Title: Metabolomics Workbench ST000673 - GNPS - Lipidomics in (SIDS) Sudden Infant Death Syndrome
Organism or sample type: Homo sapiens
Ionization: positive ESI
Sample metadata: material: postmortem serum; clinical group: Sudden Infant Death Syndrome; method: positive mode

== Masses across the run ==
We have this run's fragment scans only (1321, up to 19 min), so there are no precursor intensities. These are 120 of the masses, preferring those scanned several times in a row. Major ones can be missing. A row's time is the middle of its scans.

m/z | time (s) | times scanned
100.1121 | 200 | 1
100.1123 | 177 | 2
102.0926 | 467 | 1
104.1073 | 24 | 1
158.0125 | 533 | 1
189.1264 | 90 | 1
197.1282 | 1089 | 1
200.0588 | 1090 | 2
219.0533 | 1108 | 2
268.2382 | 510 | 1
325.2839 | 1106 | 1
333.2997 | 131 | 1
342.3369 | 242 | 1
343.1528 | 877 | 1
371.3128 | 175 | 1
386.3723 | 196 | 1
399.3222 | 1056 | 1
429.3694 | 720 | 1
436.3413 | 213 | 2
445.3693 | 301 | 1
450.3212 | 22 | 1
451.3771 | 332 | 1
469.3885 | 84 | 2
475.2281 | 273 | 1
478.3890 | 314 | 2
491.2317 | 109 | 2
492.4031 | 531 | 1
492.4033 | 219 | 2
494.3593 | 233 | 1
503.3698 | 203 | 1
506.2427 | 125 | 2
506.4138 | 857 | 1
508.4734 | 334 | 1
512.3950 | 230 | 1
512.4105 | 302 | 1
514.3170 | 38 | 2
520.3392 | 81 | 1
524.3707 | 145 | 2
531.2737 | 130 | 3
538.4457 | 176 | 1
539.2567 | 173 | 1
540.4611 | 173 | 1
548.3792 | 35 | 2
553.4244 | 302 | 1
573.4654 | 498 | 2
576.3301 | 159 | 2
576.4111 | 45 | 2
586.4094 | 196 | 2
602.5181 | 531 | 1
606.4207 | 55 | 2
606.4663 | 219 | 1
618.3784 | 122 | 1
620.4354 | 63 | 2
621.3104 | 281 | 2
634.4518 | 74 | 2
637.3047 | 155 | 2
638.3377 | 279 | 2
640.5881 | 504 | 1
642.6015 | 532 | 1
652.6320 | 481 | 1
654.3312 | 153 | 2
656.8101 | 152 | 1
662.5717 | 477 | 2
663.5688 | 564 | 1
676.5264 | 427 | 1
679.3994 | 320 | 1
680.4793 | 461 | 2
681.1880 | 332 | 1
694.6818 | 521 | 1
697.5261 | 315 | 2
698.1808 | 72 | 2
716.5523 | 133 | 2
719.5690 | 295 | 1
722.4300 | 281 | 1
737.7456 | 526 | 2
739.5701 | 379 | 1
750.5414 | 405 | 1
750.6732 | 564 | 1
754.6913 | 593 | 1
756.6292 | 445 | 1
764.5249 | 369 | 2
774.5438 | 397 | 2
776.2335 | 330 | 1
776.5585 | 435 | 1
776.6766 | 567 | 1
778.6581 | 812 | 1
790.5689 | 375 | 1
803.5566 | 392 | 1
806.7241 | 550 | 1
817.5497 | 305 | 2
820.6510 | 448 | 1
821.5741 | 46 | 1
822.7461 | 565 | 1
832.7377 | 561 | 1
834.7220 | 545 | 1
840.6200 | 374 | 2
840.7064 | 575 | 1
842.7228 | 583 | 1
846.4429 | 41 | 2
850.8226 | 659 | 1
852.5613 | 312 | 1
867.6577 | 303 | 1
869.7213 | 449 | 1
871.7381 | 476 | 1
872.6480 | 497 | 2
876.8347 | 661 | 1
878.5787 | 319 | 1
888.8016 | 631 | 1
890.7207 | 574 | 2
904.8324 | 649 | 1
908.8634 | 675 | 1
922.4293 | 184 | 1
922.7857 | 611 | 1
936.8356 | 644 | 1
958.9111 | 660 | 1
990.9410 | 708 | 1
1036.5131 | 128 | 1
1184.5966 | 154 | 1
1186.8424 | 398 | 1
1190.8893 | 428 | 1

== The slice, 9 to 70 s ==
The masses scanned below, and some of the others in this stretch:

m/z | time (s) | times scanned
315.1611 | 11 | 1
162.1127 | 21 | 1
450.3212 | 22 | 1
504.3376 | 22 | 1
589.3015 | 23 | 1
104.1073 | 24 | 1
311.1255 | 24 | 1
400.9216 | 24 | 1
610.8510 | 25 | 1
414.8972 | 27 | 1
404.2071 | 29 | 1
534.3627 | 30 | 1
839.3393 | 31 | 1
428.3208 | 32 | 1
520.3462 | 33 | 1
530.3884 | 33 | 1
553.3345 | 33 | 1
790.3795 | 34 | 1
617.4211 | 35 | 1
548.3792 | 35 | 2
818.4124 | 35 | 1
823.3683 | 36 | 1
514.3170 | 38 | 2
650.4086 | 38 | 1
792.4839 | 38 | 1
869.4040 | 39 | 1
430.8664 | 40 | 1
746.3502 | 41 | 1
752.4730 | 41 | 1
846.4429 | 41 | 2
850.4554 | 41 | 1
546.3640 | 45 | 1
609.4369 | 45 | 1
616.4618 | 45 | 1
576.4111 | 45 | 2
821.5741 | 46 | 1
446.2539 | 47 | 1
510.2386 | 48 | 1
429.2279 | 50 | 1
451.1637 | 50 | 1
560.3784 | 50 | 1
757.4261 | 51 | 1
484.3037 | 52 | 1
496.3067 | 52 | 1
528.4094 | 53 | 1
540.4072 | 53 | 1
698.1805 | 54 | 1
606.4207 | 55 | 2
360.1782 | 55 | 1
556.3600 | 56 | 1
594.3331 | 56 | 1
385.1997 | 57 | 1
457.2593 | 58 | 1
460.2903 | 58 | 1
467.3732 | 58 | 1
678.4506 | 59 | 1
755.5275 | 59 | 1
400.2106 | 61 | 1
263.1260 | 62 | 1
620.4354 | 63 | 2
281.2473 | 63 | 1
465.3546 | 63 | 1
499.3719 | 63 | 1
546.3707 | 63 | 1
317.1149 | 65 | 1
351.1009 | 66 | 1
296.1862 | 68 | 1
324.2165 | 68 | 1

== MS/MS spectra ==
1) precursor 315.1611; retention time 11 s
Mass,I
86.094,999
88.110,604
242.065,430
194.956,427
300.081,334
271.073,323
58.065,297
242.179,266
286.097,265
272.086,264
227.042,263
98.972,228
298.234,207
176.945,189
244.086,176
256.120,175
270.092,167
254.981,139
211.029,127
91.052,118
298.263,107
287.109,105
Ion formula probably C19H24ClN2+.

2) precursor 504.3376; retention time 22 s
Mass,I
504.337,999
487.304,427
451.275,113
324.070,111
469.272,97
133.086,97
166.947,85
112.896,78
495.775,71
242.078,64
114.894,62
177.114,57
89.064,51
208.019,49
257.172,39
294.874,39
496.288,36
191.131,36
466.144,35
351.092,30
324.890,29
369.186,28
Ion formula probably C22H50NO11+. The call may need more than this one scan.

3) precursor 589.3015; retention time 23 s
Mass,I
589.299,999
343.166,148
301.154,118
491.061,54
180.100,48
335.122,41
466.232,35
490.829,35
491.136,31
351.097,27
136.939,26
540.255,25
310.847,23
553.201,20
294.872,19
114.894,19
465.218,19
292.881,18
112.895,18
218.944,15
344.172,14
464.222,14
Ion C33H41N4O6+, likely [M+H]+ of C33H40N4O6; structure open. Class: Tetrapyrroles and derivatives.
Candidates for C33H40N4O6 [M+H]+, with the chance of each:
  C=CC1=C(C)C(CC2=NC(=Cc3[nH]c(CC4NC(=O)C(C)=C4CC)c(C)c3CCC(=O)O)C(CCC(=O)O)=C2C)NC1=O: 0.34
  CCC1=C(C)C(=Cc2[nH]c(Cc3[nH]c(C=C4NC(=O)C(C)=C4CC)c(C)c3CCC(=O)O)c(CCC(=O)O)c2C)NC1=O: 0.18
  C=CC1=C(C)C(=O)NC1CC1=NC(=Cc2[nH]c(CC3NC(=O)C(CC)=C3C)c(C)c2CCC(=O)O)C(CCC(=O)O)=C1C: 0.06
  something else: 0.42
Assigned peaks:
  301.154: C17H21N2O3+
  335.122: C16H19N2O6+
  343.166: C19H23N2O4+
  351.097: C19H15N2O5+
  464.222: C31H30NO3+
  465.218: C30H29N2O3+
  466.232: C26H32N3O5+ (loss of C7H9NO)
  589.299: precursor

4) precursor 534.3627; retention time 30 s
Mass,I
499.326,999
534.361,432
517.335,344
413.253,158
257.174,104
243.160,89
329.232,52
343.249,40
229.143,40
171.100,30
Ion formula probably C27H52NO9+.
Assigned peaks:
  243.160: C13H23O4+
  257.174: C14H25O4+
  329.232: C18H33O5+
  343.249: C19H35O5+ (loss of C8H17NO4)
  499.326: C27H47O8+ (loss of H2O + NH3)
  517.335: C27H49O9+ (loss of NH3)
  534.361: precursor

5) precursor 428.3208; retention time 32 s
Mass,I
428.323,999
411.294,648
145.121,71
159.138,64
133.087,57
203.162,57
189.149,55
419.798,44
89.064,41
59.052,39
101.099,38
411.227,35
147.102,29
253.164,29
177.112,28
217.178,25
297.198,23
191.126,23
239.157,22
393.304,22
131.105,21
Neutral losses: NH3 to 411.294. By mass alone: 133.087 C6H13O3+. Formula candidates: C24H46NO3S+ 0.16.

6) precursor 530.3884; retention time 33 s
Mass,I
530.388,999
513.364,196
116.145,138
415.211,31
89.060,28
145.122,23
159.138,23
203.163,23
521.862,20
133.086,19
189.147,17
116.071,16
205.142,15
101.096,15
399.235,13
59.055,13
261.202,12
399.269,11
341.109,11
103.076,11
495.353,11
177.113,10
Neutral losses: NH3 to 513.364. By mass alone: 159.138 C9H19O2+, 116.071 C5H10NO2+, 101.096 C6H13O+, 89.060 C4H9O2+.

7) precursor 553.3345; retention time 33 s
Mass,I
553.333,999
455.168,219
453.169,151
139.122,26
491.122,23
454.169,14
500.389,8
Ion formula probably C28H50NaO9+. Another ion of the same compound would help confirm this.

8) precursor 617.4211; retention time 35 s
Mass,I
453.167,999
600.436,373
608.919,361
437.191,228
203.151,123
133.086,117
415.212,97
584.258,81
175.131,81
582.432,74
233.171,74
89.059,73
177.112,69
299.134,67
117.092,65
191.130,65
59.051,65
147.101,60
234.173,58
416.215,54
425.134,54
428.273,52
By mass alone: 133.086 C6H13O3+, 117.092 C6H13O2+.

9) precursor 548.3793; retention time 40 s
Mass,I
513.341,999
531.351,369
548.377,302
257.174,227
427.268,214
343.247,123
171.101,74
Ion C28H54NO9+, likely [M+NH4]+ of C28H50O9; structure open.
Assigned peaks:
  171.101: C9H15O3+
  257.174: C14H25O4+
  343.247: C19H35O5+
  513.341: C28H49O8+ (loss of H2O + NH3)
  531.351: C28H51O9+ (loss of NH3)
  548.377: precursor

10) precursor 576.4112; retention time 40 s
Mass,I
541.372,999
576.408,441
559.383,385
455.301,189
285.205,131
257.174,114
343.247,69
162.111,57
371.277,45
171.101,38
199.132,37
Ion formula probably C30H58NO9+. The call may need more than this one scan.
Assigned peaks:
  162.111: C7H16NO3+
  257.174: C14H25O4+
  285.205: C16H29O4+
  343.247: C19H35O5+
  541.372: C30H53O8+ (loss of H2O + NH3)
  559.383: C30H55O9+ (loss of NH3)
  576.408: precursor

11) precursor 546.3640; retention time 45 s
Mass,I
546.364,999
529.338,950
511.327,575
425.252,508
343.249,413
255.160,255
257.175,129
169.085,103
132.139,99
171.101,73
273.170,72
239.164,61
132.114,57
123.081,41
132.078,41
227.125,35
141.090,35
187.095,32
Neutral losses: NH3 to 529.338, H2O + NH3 to 511.327. By mass alone: 132.139 C7H18NO+, 132.114 C5H14N3O+.

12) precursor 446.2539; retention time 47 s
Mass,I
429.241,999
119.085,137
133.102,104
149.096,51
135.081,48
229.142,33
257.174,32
Ion formula probably C25H36NO6+. Another ion of the same compound would help confirm this. Much of the strong signal is not assigned to this ion.

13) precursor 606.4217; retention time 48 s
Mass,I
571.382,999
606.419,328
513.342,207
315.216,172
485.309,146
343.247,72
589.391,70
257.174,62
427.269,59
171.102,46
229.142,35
Ion C31H60NO10+, likely [M+NH4]+ of C31H56O10; structure open.
Assigned peaks:
  171.102: C9H15O3+
  257.174: C14H25O4+
  315.216: C17H31O5+
  343.247: C19H35O5+
  513.342: C28H49O8+
  571.382: C31H55O9+ (loss of H2O + NH3)
  589.391: C31H57O10+ (loss of NH3)
  606.419: precursor

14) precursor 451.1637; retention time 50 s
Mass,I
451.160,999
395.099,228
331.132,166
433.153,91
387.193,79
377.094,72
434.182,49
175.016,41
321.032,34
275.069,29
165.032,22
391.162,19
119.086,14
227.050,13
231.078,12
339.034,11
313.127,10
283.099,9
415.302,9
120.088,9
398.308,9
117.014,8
Neutral losses: H2O to 433.153. By mass alone: 119.086 C9H11+. Formula candidates: C21H28N2O7P+ 0.34.

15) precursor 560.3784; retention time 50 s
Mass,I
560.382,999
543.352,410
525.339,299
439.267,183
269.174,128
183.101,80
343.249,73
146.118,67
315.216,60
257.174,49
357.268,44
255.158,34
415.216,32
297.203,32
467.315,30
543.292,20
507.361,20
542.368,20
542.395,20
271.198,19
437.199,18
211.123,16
Neutral losses: NH3 to 543.352, H2O + NH3 to 525.339. By mass alone: 146.118 C7H16NO2+.

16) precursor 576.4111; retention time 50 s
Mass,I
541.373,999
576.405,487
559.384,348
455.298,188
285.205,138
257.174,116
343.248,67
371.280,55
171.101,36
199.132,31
Neutral losses: NH3 to 559.384, H2O + NH3 to 541.373.

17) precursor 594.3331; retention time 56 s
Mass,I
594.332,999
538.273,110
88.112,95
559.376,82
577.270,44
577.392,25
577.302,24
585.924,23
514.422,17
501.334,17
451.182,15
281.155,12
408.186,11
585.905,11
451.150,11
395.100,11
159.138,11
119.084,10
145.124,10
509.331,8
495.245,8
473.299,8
Neutral losses: C4H8 to 538.273. By mass alone: 159.138 C9H19O2+, 88.112 C5H14N+.

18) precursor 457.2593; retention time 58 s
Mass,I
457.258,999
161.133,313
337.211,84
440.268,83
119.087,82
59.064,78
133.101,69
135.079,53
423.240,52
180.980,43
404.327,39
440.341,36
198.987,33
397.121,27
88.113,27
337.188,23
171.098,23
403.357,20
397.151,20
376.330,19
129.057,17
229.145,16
By mass alone: 161.133 C12H17+, 133.101 C10H13+.

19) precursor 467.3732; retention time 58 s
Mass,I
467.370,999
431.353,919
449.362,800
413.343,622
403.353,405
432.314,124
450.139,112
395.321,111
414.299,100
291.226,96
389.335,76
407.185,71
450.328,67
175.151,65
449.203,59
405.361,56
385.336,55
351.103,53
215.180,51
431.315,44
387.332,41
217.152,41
The ion is C28H51O5+. A better scan would help confirm this.
Assigned peaks:
  215.180: C16H23+
  413.343: C28H45O2+ (loss of 3 H2O)
  431.353: C28H47O3+ (loss of 2 H2O)
  449.362: C28H49O4+ (loss of H2O)
  467.370: precursor

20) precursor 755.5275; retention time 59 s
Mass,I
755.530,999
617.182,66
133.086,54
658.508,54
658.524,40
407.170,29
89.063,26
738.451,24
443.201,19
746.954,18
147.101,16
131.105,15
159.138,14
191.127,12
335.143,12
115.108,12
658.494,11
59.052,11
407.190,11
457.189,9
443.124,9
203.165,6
By mass alone: 159.138 C9H19O2+, 133.086 C6H13O3+.

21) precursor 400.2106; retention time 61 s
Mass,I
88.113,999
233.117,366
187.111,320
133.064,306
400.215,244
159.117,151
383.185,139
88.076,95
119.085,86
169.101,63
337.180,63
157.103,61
Ion formula probably C23H30NO5+.
Assigned peaks:
  119.085: C9H11+
  133.064: C9H9O+
  159.117: C12H15+
  169.101: C13H13+
  187.111: C13H15O+
  233.117: C14H17O3+ (loss of C9H13NO2)
  337.180: C22H25O3+ (loss of CH5NO2)
  383.185: C23H27O5+ (loss of NH3)
  400.215: precursor

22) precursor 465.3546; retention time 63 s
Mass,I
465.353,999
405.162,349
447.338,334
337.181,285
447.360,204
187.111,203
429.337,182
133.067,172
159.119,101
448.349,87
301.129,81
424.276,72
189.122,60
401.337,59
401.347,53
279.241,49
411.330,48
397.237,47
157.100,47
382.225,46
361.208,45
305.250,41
Neutral losses: CH2O2 + H2O to 401.337. By mass alone: 157.100 C12H13+.

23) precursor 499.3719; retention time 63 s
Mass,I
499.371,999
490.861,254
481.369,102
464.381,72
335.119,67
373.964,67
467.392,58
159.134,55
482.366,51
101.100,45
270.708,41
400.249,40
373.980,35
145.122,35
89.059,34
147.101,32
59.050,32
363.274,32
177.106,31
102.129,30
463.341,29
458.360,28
By mass alone: 89.059 C4H9O2+, 59.050 C3H7O+.

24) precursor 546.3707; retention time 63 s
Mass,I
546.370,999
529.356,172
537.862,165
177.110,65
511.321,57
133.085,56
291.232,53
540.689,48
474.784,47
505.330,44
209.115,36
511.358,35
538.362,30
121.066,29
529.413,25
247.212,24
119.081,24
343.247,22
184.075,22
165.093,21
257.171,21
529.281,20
By mass alone: 119.081 C4H11N2O2+.

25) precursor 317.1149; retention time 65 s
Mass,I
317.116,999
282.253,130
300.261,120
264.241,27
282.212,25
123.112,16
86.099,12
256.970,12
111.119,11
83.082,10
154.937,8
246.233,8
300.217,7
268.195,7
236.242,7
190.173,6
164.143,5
The ion is C16H22KO4+. Another ion of the same compound would help confirm this.

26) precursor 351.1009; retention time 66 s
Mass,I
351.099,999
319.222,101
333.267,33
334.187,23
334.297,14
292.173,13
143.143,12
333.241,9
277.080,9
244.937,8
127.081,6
Ion formula probably C16H19N2O5S+.

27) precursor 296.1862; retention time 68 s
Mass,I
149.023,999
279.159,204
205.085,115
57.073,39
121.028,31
Dibutyl phthalate, CCCCOC(=O)c1ccccc1C(=O)OCCCC or a close isomer (C16H22O4, [M+NH4]+). Class: Benzene and substituted derivatives.
Assigned peaks:
  149.023: C8H5O3+
  279.159: C16H23O4+ (loss of NH3)

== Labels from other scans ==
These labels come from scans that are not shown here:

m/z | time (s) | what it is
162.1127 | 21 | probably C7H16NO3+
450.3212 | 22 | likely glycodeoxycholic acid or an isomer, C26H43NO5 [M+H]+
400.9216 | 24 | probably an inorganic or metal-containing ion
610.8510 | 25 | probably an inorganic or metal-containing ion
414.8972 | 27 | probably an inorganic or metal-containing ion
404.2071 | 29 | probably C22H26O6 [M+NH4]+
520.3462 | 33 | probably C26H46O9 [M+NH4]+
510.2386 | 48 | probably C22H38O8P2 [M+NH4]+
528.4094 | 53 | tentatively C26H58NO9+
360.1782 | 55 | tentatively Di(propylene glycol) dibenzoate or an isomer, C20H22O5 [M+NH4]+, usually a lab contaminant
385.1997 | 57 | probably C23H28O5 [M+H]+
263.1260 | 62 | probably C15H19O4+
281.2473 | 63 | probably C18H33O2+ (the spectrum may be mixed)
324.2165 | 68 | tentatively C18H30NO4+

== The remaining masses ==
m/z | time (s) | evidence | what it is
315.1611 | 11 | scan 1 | tentatively C19H24ClN2+
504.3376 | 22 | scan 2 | tentatively C22H50NO11+
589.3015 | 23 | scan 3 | probably C33H40N4O6 [M+H]+
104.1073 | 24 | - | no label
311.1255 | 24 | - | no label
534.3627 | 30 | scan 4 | tentatively C27H52NO9+
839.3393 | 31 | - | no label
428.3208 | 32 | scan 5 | no label
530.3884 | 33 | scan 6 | no label
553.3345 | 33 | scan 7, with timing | probably [M+Na]+ of the molecule that gives 548.3792 (C28H50O9)
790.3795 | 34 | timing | probably [2M+NH4]+ of the molecule that gives 404.2071 (C22H26O6)
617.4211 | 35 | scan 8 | no label
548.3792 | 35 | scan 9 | probably C28H50O9 [M+NH4]+
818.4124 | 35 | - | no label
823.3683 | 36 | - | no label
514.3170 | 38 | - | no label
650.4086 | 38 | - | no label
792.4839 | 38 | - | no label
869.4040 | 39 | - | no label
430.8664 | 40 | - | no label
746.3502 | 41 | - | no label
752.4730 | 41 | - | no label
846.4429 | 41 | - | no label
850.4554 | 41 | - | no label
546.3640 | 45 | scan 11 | no label
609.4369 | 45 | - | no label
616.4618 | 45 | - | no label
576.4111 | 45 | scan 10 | tentatively C30H58NO9+
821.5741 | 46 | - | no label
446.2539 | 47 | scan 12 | tentatively C25H36NO6+ (the spectrum may be mixed)
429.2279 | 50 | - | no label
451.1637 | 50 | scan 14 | no label
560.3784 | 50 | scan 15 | no label
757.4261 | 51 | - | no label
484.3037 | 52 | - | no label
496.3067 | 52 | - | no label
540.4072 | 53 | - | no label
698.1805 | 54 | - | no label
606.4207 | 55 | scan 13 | probably C31H56O10 [M+NH4]+
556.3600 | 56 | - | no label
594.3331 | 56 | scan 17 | no label
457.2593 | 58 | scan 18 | no label
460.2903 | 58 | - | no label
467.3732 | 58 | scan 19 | probably C28H51O5+
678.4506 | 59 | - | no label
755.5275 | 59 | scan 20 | no label
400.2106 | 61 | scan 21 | tentatively C23H30NO5+
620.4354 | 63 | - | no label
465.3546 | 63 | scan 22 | no label
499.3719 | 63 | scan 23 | no label
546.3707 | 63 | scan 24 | no label
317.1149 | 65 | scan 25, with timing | probably [M+K]+ of the molecule that gives 296.1862 (Dibutyl phthalate or an isomer), usually a lab contaminant
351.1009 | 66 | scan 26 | tentatively C16H19N2O5S+
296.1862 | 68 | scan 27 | Dibutyl phthalate or an isomer, C16H22O4 [M+NH4]+, usually a lab contaminant

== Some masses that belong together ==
- At 29 s, 2 masses probably come from one molecule, C22H26O6: 404.2071 [M+NH4]+ and 790.3795 [2M+NH4]+.
- At 35 s, 2 masses probably come from one molecule, C28H50O9: 548.3792 [M+NH4]+ and 553.3345 [M+Na]+.
- At 68 s, 2 masses probably come from one molecule, Dibutyl phthalate or an isomer (C16H22O4), usually a lab contaminant: 296.1862 [M+NH4]+ and 317.1149 [M+K]+.